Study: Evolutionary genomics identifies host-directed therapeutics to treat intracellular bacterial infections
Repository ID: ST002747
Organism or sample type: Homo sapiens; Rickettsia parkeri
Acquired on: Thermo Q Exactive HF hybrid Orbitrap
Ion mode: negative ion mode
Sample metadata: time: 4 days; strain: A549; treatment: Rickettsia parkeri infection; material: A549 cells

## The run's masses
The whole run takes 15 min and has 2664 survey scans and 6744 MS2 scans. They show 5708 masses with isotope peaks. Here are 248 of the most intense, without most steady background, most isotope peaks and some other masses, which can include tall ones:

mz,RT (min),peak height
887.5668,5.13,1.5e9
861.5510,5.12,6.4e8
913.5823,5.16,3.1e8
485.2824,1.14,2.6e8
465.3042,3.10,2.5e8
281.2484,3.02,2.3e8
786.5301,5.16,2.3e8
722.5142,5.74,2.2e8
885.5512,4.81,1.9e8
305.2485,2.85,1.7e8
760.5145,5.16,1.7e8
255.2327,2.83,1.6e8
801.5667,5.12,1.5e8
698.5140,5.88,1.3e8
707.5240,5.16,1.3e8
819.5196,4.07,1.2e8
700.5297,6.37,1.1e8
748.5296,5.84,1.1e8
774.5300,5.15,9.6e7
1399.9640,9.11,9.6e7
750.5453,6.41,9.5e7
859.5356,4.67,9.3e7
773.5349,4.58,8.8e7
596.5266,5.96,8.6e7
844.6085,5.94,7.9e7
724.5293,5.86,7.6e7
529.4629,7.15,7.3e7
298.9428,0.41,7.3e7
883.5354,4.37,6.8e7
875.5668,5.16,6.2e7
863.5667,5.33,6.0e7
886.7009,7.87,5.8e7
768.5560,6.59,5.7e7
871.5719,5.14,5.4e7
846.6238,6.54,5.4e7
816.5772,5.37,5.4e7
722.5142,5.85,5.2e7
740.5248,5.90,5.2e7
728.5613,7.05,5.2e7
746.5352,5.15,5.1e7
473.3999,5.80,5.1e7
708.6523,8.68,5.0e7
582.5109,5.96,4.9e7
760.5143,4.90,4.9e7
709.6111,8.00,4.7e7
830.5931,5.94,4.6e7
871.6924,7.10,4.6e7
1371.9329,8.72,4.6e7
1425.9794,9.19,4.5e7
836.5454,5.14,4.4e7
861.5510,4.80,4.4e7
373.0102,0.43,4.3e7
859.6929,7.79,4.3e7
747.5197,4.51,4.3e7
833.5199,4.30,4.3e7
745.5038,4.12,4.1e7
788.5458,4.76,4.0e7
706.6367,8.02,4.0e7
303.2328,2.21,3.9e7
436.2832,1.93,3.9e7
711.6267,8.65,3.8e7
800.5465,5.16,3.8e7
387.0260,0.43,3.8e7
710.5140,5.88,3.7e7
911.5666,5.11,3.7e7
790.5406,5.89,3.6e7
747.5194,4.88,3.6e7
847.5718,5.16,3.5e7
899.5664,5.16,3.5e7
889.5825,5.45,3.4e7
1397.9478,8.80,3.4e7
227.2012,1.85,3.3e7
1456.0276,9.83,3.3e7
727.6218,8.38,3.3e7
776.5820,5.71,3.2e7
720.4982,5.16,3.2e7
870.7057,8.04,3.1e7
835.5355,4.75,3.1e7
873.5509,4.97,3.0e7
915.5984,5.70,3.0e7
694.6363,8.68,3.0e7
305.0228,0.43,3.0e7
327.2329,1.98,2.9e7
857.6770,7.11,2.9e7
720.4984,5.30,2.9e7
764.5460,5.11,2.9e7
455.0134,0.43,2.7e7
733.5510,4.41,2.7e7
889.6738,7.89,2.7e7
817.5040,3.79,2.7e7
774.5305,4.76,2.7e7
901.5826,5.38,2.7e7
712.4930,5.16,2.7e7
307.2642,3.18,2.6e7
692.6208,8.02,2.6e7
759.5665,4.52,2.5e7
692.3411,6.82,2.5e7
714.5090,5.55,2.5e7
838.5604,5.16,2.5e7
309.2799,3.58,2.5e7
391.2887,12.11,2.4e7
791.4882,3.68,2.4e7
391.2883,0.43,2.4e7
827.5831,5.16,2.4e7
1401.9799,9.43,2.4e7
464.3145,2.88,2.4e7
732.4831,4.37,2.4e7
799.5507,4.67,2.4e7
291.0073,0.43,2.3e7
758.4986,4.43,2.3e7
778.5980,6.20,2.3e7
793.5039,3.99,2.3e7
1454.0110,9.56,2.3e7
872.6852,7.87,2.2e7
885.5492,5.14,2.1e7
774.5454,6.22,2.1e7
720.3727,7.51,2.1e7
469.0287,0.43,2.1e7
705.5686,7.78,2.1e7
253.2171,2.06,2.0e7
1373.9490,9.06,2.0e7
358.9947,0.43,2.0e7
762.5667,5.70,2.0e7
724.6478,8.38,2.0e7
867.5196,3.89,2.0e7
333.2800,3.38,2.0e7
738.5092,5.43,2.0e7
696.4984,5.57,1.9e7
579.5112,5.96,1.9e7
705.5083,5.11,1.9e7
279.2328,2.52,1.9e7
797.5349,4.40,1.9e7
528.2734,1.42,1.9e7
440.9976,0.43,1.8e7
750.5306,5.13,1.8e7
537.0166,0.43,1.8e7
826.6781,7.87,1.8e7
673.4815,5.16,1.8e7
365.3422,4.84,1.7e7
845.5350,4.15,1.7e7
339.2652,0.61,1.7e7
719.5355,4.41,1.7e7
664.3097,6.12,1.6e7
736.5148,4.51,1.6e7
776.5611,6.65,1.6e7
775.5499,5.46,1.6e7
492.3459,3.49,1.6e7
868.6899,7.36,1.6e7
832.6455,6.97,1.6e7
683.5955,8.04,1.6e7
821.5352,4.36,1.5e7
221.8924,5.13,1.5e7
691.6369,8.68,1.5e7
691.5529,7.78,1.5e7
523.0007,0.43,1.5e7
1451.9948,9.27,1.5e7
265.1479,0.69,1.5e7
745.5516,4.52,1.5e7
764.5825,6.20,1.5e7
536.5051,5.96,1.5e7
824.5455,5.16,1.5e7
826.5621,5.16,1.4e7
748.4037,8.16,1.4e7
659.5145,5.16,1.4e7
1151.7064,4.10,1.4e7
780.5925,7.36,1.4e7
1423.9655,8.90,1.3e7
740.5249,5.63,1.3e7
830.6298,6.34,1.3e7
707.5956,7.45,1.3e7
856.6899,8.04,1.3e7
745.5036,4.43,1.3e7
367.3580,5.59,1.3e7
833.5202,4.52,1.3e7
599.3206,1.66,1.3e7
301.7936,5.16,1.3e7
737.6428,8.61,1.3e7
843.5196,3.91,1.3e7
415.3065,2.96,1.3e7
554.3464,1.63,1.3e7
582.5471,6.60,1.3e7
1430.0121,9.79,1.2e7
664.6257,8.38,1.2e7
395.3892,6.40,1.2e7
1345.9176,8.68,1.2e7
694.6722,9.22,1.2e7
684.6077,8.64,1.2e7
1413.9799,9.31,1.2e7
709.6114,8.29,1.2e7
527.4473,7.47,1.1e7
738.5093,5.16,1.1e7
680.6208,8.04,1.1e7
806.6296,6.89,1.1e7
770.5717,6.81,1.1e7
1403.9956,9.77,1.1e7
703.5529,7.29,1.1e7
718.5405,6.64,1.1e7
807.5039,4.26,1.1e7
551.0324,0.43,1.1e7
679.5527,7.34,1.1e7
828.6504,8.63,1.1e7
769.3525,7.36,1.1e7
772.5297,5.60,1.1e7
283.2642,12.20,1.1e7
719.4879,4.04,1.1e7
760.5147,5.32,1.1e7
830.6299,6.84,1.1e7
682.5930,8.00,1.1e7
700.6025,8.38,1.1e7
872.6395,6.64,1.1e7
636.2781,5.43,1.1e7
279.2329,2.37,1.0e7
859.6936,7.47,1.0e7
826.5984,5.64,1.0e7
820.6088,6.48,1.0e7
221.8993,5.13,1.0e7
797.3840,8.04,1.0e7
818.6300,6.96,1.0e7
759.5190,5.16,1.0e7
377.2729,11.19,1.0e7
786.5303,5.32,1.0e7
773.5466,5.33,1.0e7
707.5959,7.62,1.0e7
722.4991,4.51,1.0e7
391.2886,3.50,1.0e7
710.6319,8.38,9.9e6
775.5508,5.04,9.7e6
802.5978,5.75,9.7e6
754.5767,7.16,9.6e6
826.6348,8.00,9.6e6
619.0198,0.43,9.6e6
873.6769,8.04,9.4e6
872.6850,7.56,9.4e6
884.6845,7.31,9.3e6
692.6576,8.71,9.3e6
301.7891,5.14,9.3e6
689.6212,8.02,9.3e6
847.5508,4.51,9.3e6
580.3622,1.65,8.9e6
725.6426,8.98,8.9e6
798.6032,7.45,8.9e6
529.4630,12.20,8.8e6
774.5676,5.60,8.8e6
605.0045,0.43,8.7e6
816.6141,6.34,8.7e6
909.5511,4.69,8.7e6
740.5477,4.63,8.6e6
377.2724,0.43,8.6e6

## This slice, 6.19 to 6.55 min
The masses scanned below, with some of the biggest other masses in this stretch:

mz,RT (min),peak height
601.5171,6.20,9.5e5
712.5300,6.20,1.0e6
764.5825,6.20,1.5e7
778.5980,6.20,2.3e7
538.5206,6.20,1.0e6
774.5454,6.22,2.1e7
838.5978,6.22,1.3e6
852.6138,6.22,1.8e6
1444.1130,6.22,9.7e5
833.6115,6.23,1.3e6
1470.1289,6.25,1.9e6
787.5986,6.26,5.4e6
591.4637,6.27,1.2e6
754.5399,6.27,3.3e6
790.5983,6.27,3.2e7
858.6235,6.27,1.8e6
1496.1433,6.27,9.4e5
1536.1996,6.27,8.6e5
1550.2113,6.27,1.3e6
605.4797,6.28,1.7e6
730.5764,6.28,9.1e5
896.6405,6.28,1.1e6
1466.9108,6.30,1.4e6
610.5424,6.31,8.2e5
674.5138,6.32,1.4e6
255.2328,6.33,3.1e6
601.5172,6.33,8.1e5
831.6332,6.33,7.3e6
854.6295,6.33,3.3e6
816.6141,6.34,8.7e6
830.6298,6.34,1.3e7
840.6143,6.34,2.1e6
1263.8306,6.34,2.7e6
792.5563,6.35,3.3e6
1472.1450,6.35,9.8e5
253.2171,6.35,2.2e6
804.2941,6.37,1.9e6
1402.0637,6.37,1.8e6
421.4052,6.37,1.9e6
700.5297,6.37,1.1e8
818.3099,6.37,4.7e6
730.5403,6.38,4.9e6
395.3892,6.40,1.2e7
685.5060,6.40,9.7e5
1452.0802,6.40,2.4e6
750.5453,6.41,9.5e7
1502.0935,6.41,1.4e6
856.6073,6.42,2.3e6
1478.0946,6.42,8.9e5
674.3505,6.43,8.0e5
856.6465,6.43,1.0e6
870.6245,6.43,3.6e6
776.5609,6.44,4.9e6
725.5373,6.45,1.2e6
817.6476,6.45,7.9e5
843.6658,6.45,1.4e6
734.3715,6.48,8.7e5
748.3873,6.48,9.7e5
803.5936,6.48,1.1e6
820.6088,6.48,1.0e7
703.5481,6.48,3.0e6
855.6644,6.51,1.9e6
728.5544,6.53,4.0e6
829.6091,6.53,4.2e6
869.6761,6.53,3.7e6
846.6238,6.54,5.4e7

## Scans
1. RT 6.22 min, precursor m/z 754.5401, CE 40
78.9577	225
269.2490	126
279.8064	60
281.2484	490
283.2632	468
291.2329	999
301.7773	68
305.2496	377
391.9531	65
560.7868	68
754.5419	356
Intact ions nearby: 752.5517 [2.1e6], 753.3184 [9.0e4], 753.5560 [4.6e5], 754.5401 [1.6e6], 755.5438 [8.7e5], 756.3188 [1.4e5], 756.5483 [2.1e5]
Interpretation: Assigned ions: 291.2329 C19H31O2-, 283.2632 C18H35O2-, 281.2484 C18H33O2-, 269.2490 C17H33O2-. Ion C42H77NO8P-, likely [M-H]- of C42H78NO8P; structure open.

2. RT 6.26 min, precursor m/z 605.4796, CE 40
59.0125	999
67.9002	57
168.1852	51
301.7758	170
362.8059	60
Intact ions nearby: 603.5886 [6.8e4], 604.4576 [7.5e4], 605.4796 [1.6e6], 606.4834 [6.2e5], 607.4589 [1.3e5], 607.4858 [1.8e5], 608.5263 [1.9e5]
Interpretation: Ion formula probably C37H65O6-. This scan alone may not settle the call.

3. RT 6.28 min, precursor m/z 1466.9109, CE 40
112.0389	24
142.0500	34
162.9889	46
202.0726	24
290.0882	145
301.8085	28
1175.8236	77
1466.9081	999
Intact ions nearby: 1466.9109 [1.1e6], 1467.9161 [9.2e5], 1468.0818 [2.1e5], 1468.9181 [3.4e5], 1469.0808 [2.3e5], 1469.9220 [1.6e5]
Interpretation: Fragment formulas: 1175.8236 C60H119O21-, 290.0882 C11H16NO8-, 202.0726 C8H12NO5-, 162.9889 C4H3O7-, 142.0500 C6H8NO3-. Ion formula probably C73H132N3O26-.
Chance of each structure for C73H133N3O26 [M-H]-: GM2 d18:1/24:0, CCCCCCCCCCCCCC=CC(O)C(COC1OC(CO)C(OC2OC(CO)C(OC3OC(CO)C(O)C(O)C3NC(C)=O)C(OC3(C(=O)O)CC(O)C(NC(C)=O)C(C(O)C(O)CO)O3)C2O)C(O)C1O)NC(=O)CCCCCCCCCCCCCCCCCCCCCCC, p=0.43; none of these, p=0.57

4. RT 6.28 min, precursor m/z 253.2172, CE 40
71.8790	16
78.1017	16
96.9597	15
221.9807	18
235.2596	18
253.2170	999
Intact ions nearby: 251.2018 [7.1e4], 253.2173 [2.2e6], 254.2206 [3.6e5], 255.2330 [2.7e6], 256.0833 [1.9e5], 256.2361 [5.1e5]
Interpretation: Ion formula probably C16H29O2-. This scan alone may not settle the call.

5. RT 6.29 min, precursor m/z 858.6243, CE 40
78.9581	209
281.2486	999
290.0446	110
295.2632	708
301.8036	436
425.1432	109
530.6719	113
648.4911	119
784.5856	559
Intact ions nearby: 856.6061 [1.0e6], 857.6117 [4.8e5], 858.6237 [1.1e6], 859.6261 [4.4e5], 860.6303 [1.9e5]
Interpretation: Fragments: 784.5856 C44H83NO8P-, 295.2632 C19H35O2-, 281.2486 C18H33O2-. Lipid: PC 18:1_19:1 (C45H86NO8P, [M+CH3COO]-).

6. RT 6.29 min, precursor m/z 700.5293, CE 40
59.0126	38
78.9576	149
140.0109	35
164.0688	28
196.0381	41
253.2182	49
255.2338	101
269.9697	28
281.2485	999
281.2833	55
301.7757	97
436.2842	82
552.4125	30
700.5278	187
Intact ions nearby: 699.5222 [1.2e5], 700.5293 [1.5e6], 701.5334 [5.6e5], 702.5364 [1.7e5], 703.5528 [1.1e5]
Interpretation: Assigned product ions: 436.2842 C21H43NO6P-, 281.2485 C18H33O2-, 196.0381 C5H11NO5P-. Ion C39H75NO7P-, likely [M-H]- of C39H76NO7P; structure open.

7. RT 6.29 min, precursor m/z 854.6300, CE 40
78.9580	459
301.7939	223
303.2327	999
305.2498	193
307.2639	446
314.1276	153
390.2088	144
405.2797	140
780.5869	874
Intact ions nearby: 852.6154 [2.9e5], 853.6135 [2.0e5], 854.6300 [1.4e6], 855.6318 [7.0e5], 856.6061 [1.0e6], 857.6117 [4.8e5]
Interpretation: Peaks explained: 303.2327 C20H31O2-, 78.9580 O3P-. The ion is C48H89NO9P-.

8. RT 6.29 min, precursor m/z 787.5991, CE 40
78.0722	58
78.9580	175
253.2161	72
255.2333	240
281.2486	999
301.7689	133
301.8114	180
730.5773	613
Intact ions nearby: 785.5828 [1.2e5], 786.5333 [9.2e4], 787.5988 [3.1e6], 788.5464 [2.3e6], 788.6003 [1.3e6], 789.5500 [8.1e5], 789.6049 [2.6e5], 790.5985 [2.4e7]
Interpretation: Assigned product ions: 281.2486 C18H33O2-, 255.2333 C16H31O2-, 78.9580 O3P-. A weak lead: SM 36:2;O2, C41H81N2O6P, [M+CH3COO]-.

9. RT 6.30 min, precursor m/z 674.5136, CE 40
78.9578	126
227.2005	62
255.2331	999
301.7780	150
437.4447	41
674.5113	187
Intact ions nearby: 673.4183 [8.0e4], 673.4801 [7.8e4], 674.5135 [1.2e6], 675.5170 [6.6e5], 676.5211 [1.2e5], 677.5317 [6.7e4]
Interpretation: Fragments: 255.2331 C16H31O2-, 227.2005 C14H27O2-. Ion C37H73NO7P-, likely [M-H]- of C37H74NO7P; structure open.

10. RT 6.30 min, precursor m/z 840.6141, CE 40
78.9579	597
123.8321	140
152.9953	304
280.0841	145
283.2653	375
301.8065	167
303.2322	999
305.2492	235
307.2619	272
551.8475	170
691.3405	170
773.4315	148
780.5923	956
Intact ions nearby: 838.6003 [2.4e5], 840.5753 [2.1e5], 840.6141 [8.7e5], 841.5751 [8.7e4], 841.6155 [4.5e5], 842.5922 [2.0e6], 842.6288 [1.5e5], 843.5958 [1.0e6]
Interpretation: The ion is C47H87NO9P-. This scan alone may not settle the call.

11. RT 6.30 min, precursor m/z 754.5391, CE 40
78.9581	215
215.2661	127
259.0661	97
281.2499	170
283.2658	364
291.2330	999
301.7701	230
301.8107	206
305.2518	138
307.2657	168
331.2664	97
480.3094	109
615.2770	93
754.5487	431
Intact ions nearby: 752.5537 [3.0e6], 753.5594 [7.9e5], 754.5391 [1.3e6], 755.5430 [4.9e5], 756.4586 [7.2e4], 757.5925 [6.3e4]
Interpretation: The ion is C42H77NO8P-. This scan alone may not settle the call.

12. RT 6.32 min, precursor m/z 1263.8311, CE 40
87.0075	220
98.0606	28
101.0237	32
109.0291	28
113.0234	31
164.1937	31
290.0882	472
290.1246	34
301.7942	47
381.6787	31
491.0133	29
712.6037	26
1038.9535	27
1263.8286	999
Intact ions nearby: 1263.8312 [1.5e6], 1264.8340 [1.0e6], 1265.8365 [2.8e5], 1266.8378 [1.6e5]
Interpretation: Ion C65H119N2O21-, likely [M-H]- of C65H120N2O21; structure open. This scan alone may not settle the call.
Chance of each structure for C65H120N2O21 [M-H]-: GM3 d18:1/24:0, CCCCCCCCCCCCCC=CC(O)C(COC1OC(CO)C(OC2OC(CO)C(O)C(OC3(C(=O)O)CC(O)C(NC(C)=O)C(C(O)C(O)CO)O3)C2O)C(O)C1O)NC(=O)CCCCCCCCCCCCCCCCCCCCCCC, p=0.23; GM3 d20:1/22:0, CCCCCCCCCCCCCCCC=CC(O)C(COC1OC(CO)C(OC2OC(CO)C(O)C(OC3(C(=O)O)CC(O)C(NC(C)=O)C(C(O)C(O)CO)O3)C2O)C(O)C1O)NC(=O)CCCCCCCCCCCCCCCCCCCCC, p=0.08; none of these, p=0.69

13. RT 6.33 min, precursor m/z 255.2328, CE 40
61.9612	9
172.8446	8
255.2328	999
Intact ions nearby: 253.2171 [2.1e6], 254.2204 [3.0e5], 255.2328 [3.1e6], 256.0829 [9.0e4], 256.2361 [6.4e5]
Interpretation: Ion formula probably C16H31O2-. This scan alone may not settle the call.

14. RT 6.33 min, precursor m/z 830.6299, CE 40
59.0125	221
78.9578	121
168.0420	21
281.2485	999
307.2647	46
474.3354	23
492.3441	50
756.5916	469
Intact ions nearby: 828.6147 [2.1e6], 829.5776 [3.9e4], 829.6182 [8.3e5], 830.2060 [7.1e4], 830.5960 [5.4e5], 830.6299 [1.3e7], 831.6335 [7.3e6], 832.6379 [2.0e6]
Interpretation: Neutral losses: C3H6O2 (methyl acetate or propionic acid) to 756.5916. Marker ions: 281.2485 fatty acyl carboxylate 18:1. Lipid PC O-36:2 (C44H86NO7P, [M+CH3COO]-), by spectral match. Sum composition; the individual chains are not resolved.

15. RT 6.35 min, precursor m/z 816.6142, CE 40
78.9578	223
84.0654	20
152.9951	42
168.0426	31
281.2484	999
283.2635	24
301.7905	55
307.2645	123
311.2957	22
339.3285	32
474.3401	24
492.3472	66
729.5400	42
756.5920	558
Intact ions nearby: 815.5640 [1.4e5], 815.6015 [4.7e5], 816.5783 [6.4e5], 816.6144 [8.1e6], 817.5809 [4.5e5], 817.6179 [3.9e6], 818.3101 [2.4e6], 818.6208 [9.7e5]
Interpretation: Appears at about the same time as scan 14, and together they fit one molecule, C44H86NO7P, as [M+CH3COO]- there and [M+HCOO]- here. So this ion is probably C45H87NO9P-.

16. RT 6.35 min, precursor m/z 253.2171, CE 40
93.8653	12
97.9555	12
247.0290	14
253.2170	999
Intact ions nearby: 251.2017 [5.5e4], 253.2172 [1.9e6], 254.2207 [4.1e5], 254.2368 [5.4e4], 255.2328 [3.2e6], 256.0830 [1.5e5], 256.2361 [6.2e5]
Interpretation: Ion formula probably C16H29O2-. This scan alone may not settle the call.

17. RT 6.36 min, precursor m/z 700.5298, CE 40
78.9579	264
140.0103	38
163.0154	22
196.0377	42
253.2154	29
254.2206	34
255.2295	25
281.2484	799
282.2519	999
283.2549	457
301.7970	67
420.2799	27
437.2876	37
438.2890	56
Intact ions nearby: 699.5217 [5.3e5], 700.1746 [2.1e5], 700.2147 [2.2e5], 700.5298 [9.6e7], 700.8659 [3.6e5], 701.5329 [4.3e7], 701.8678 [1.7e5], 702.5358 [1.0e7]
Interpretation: Assigned product ions: 281.2484 C18H33O2-, 196.0377 C5H11NO5P-. The ion is C39H75NO7P-.

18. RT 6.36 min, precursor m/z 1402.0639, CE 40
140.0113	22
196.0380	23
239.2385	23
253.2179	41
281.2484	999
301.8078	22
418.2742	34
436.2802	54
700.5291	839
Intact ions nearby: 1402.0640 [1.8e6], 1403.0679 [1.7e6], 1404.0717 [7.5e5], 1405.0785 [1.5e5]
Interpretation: Appears at about the same time as scan 6, and together they fit one molecule, C39H76NO7P, as [M-H]- there and [2M-H]- here. The ion is then C78H151N2O14P2-.

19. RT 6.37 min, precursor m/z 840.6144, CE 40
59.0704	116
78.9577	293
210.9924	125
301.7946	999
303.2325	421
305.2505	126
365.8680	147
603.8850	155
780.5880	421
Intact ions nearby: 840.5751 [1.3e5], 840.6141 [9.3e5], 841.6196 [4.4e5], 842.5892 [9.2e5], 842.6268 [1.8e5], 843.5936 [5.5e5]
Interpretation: Fragments: 780.5880 C45H83NO7P-, 303.2325 C20H31O2-. Ion formula probably C47H87NO9P-. Much of the strong signal is not assigned to this ion.

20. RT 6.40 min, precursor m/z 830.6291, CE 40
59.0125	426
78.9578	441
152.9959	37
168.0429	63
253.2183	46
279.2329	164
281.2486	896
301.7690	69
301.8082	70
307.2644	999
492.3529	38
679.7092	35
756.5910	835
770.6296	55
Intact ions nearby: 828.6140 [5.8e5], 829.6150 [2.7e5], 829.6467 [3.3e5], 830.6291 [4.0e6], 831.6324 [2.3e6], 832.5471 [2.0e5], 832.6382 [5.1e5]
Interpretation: Peaks explained: 756.5910 C43H83NO7P-, 307.2644 C20H35O2-, 281.2486 C18H33O2-, 279.2329 C18H31O2-, 168.0429 C4H11NO4P-. Ion C46H89NO9P-, likely [M+CH3COO]- of C44H86NO7P; structure open.

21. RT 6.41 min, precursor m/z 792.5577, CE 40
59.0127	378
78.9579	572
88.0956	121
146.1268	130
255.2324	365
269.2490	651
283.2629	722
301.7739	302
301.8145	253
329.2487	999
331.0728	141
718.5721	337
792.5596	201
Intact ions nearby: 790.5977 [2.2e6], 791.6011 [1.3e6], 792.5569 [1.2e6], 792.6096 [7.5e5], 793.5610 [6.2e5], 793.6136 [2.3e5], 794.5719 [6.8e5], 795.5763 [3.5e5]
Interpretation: Peaks explained: 329.2487 C22H33O2-, 269.2490 C17H33O2-. Ion C45H79NO8P-, likely [M-H]- of C45H80NO8P; structure open.

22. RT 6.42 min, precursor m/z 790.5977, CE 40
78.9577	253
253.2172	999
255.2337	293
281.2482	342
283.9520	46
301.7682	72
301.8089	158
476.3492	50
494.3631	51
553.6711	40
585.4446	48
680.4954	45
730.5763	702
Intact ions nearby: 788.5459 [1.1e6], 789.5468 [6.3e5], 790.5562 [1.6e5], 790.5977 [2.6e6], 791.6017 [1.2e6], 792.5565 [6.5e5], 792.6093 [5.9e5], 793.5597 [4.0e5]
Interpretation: Assigned ions: 730.5763 C41H81NO7P-, 476.3492 C25H51NO5P-, 281.2482 C18H33O2-, 253.2172 C16H29O2-. Probably PC O-34:1, C42H84NO7P, as [M+HCOO]-.

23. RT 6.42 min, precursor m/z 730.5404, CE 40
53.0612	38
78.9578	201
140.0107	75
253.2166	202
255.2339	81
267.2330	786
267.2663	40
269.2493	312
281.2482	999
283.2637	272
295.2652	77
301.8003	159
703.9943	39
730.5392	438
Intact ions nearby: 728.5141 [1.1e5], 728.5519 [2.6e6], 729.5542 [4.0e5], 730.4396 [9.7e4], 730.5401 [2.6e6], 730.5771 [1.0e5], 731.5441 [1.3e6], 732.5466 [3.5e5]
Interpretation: Fragments: 283.2637 C18H35O2-, 281.2482 C18H33O2-, 267.2330 C17H31O2-, 253.2166 C16H29O2-, 140.0107 C2H7NO4P-. Lipid: PE 35:1 (C40H78NO8P, [M-H]-).

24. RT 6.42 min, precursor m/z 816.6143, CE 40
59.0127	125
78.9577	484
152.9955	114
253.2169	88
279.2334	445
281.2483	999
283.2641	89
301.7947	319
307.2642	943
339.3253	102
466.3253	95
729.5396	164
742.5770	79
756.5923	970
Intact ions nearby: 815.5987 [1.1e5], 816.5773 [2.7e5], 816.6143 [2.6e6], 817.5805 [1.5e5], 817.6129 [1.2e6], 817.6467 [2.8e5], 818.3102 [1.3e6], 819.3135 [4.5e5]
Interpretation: Comes out with scan 14, and the two masses fit one molecule, C44H86NO7P, as [M+CH3COO]- there and [M+HCOO]- here. So this ion is probably C45H87NO9P-.

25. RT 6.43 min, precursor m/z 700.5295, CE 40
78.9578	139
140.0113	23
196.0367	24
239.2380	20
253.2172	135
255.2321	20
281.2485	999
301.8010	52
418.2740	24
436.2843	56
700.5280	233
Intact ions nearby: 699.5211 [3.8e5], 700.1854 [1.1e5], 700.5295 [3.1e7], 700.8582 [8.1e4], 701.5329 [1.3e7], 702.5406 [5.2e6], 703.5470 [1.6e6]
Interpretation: Fragment formulas: 281.2485 C18H33O2-, 253.2172 C16H29O2-. The ion is C39H75NO7P-.

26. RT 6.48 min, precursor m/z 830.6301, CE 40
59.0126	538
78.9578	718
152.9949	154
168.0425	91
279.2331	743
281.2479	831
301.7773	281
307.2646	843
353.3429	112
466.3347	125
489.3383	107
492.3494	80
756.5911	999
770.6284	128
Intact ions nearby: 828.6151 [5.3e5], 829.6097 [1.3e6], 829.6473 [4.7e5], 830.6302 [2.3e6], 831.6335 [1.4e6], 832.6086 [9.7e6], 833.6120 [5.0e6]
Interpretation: Ion C46H89NO9P-, likely [M+CH3COO]- of C44H86NO7P; structure open.

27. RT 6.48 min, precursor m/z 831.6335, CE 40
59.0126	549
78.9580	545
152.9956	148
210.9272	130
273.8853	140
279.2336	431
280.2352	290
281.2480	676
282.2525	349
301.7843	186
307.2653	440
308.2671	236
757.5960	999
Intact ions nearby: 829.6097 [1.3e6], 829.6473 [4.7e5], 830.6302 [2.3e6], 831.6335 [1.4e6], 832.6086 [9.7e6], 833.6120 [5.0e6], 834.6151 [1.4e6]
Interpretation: Lipid PC O-36:2 (C44H86NO7P, [M+CH3COO]-); chains and positions are not fixed. The selected precursor is its M+1 isotope peak.

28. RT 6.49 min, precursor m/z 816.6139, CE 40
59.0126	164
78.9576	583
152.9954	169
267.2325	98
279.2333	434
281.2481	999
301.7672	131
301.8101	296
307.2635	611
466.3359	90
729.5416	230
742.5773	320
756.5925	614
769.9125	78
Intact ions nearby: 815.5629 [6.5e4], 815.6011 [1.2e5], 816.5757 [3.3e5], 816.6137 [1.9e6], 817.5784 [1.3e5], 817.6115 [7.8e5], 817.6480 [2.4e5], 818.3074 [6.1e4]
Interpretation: Appears at about the same time as scan 14, and the two masses fit one molecule, C44H86NO7P, as [M+CH3COO]- there and [M+HCOO]- here. So this ion is probably C45H87NO9P-.

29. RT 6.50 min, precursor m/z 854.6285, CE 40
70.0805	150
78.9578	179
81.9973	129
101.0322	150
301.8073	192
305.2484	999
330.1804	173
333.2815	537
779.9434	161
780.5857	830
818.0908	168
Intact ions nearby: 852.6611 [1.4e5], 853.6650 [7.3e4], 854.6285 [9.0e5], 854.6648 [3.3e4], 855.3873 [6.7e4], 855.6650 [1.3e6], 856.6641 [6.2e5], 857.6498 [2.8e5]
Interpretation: The ion is C48H89NO9P-. This scan alone may not settle the call.

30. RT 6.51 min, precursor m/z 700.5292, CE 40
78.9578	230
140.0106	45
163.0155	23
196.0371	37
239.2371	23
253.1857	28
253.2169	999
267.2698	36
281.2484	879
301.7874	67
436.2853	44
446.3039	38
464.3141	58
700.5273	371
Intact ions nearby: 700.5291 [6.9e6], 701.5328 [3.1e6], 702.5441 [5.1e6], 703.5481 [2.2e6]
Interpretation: Ion C39H75NO7P-, likely [M-H]- of C39H76NO7P; structure open. This scan alone may not settle the call.

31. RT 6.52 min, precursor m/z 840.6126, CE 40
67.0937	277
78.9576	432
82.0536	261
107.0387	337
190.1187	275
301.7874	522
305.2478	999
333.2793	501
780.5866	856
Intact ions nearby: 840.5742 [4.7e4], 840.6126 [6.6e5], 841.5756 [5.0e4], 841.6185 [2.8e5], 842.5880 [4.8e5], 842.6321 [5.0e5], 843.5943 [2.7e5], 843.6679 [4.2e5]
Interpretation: Assigned product ions: 333.2793 C22H37O2-, 305.2478 C20H33O2-. Ion C47H87NO9P-, likely [M+HCOO]- of C46H86NO7P; structure open.

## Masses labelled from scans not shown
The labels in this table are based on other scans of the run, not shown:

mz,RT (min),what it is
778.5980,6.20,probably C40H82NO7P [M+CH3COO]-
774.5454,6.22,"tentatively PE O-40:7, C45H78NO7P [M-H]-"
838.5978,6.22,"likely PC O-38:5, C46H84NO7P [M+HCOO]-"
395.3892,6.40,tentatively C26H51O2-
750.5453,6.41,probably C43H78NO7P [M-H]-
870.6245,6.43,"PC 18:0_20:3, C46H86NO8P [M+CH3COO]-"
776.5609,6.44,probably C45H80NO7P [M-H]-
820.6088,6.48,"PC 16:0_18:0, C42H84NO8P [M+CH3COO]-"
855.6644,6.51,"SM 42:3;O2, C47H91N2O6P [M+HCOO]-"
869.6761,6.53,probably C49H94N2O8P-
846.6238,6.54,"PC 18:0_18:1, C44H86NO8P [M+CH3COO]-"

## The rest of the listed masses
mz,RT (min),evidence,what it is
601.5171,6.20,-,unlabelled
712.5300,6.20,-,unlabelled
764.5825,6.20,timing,probably [M+HCOO]- of the molecule that gives 778.5980 (C40H82NO7P)
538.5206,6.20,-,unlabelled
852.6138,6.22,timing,probably [M+CH3COO]- of the molecule that gives 838.5978 (likely PC O-38:5)
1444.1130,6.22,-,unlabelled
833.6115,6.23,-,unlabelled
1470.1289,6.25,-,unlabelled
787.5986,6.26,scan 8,"tentatively SM 36:2;O2, C41H81N2O6P [M+CH3COO]-"
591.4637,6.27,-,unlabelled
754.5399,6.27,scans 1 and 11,probably C42H78NO8P [M-H]-
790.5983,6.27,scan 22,"likely PC O-34:1, C42H84NO7P [M+HCOO]-"
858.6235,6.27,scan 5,"PC 18:1_19:1, C45H86NO8P [M+CH3COO]-"
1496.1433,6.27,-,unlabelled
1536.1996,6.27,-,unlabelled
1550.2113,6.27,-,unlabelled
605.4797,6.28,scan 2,tentatively C37H65O6-
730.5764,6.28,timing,probably an in-source fragment of the molecule that gives 790.5983 (likely PC O-34:1)
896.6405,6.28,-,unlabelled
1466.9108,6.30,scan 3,tentatively C73H132N3O26-
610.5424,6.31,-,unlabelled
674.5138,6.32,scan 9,probably C37H74NO7P [M-H]-
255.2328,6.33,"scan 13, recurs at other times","tentatively C16H31O2- (perhaps background, or a peak's tail)"
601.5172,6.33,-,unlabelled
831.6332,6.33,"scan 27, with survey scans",probably an isotope peak of 830.6298
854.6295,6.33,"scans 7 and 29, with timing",probably [M+CH3COO]- of the molecule that gives 840.6143 (C46H86NO7P)
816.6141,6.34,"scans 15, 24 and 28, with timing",probably [M+HCOO]- of the molecule that gives 830.6298 (putatively PC O-36:2)
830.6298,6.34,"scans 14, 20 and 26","putatively PC O-36:2, C44H86NO7P [M+CH3COO]-"
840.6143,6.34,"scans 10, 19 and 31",probably C46H86NO7P [M+HCOO]-
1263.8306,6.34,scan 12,probably C65H120N2O21 [M-H]-
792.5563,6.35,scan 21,probably C45H80NO8P [M-H]-
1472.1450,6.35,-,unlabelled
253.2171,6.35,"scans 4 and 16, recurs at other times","tentatively C16H29O2- (perhaps background, or a peak's tail)"
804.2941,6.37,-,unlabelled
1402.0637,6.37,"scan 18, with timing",probably [2M-H]- of the molecule that gives 700.5297 (C39H76NO7P)
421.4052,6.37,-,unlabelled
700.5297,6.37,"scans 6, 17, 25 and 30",probably C39H76NO7P [M-H]-
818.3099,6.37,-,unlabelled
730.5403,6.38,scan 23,"PE 35:1, C40H78NO8P [M-H]-"
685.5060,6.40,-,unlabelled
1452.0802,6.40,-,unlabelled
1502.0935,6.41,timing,probably [2M-H]- of the molecule that gives 750.5453 (C43H78NO7P)
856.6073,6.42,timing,probably [M+HCOO]- of the molecule that gives 870.6245 (PC 18:0_20:3)
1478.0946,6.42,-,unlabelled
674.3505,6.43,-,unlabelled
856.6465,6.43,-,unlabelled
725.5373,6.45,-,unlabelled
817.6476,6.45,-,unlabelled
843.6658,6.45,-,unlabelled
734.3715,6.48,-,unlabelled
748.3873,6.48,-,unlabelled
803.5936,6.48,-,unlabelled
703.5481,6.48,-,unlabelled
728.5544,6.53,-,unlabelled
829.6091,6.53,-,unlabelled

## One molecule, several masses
- At 6.20 min, 2 masses probably come from one molecule, C40H82NO7P: 778.5980 [M+CH3COO]- and 764.5825 [M+HCOO]-.
- At 6.22 min, 2 masses probably come from one molecule, likely PC O-38:5 (C46H84NO7P): 838.5978 [M+HCOO]- and 852.6138 [M+CH3COO]-.
- At 6.27 min, 2 masses probably come from one molecule, likely PC O-34:1 (C42H84NO7P): 790.5983 [M+HCOO]- and 730.5764 fragment.
- At 6.34 min, 2 masses probably come from one molecule, putatively PC O-36:2 (C44H86NO7P): 830.6298 [M+CH3COO]- and 816.6141 [M+HCOO]-.
- At 6.34 min, 2 masses probably come from one molecule, C46H86NO7P: 840.6143 [M+HCOO]- and 854.6295 [M+CH3COO]-.
- At 6.37 min, 2 masses probably come from one molecule, C39H76NO7P: 700.5297 [M-H]- and 1402.0637 [2M-H]-.
- At 6.41 min, 2 masses probably come from one molecule, C43H78NO7P: 750.5453 [M-H]- and 1502.0935 [2M-H]-.
- At 6.43 min, 2 masses probably come from one molecule, PC 18:0_20:3 (C46H86NO8P): 870.6245 [M+CH3COO]- and 856.6073 [M+HCOO]-.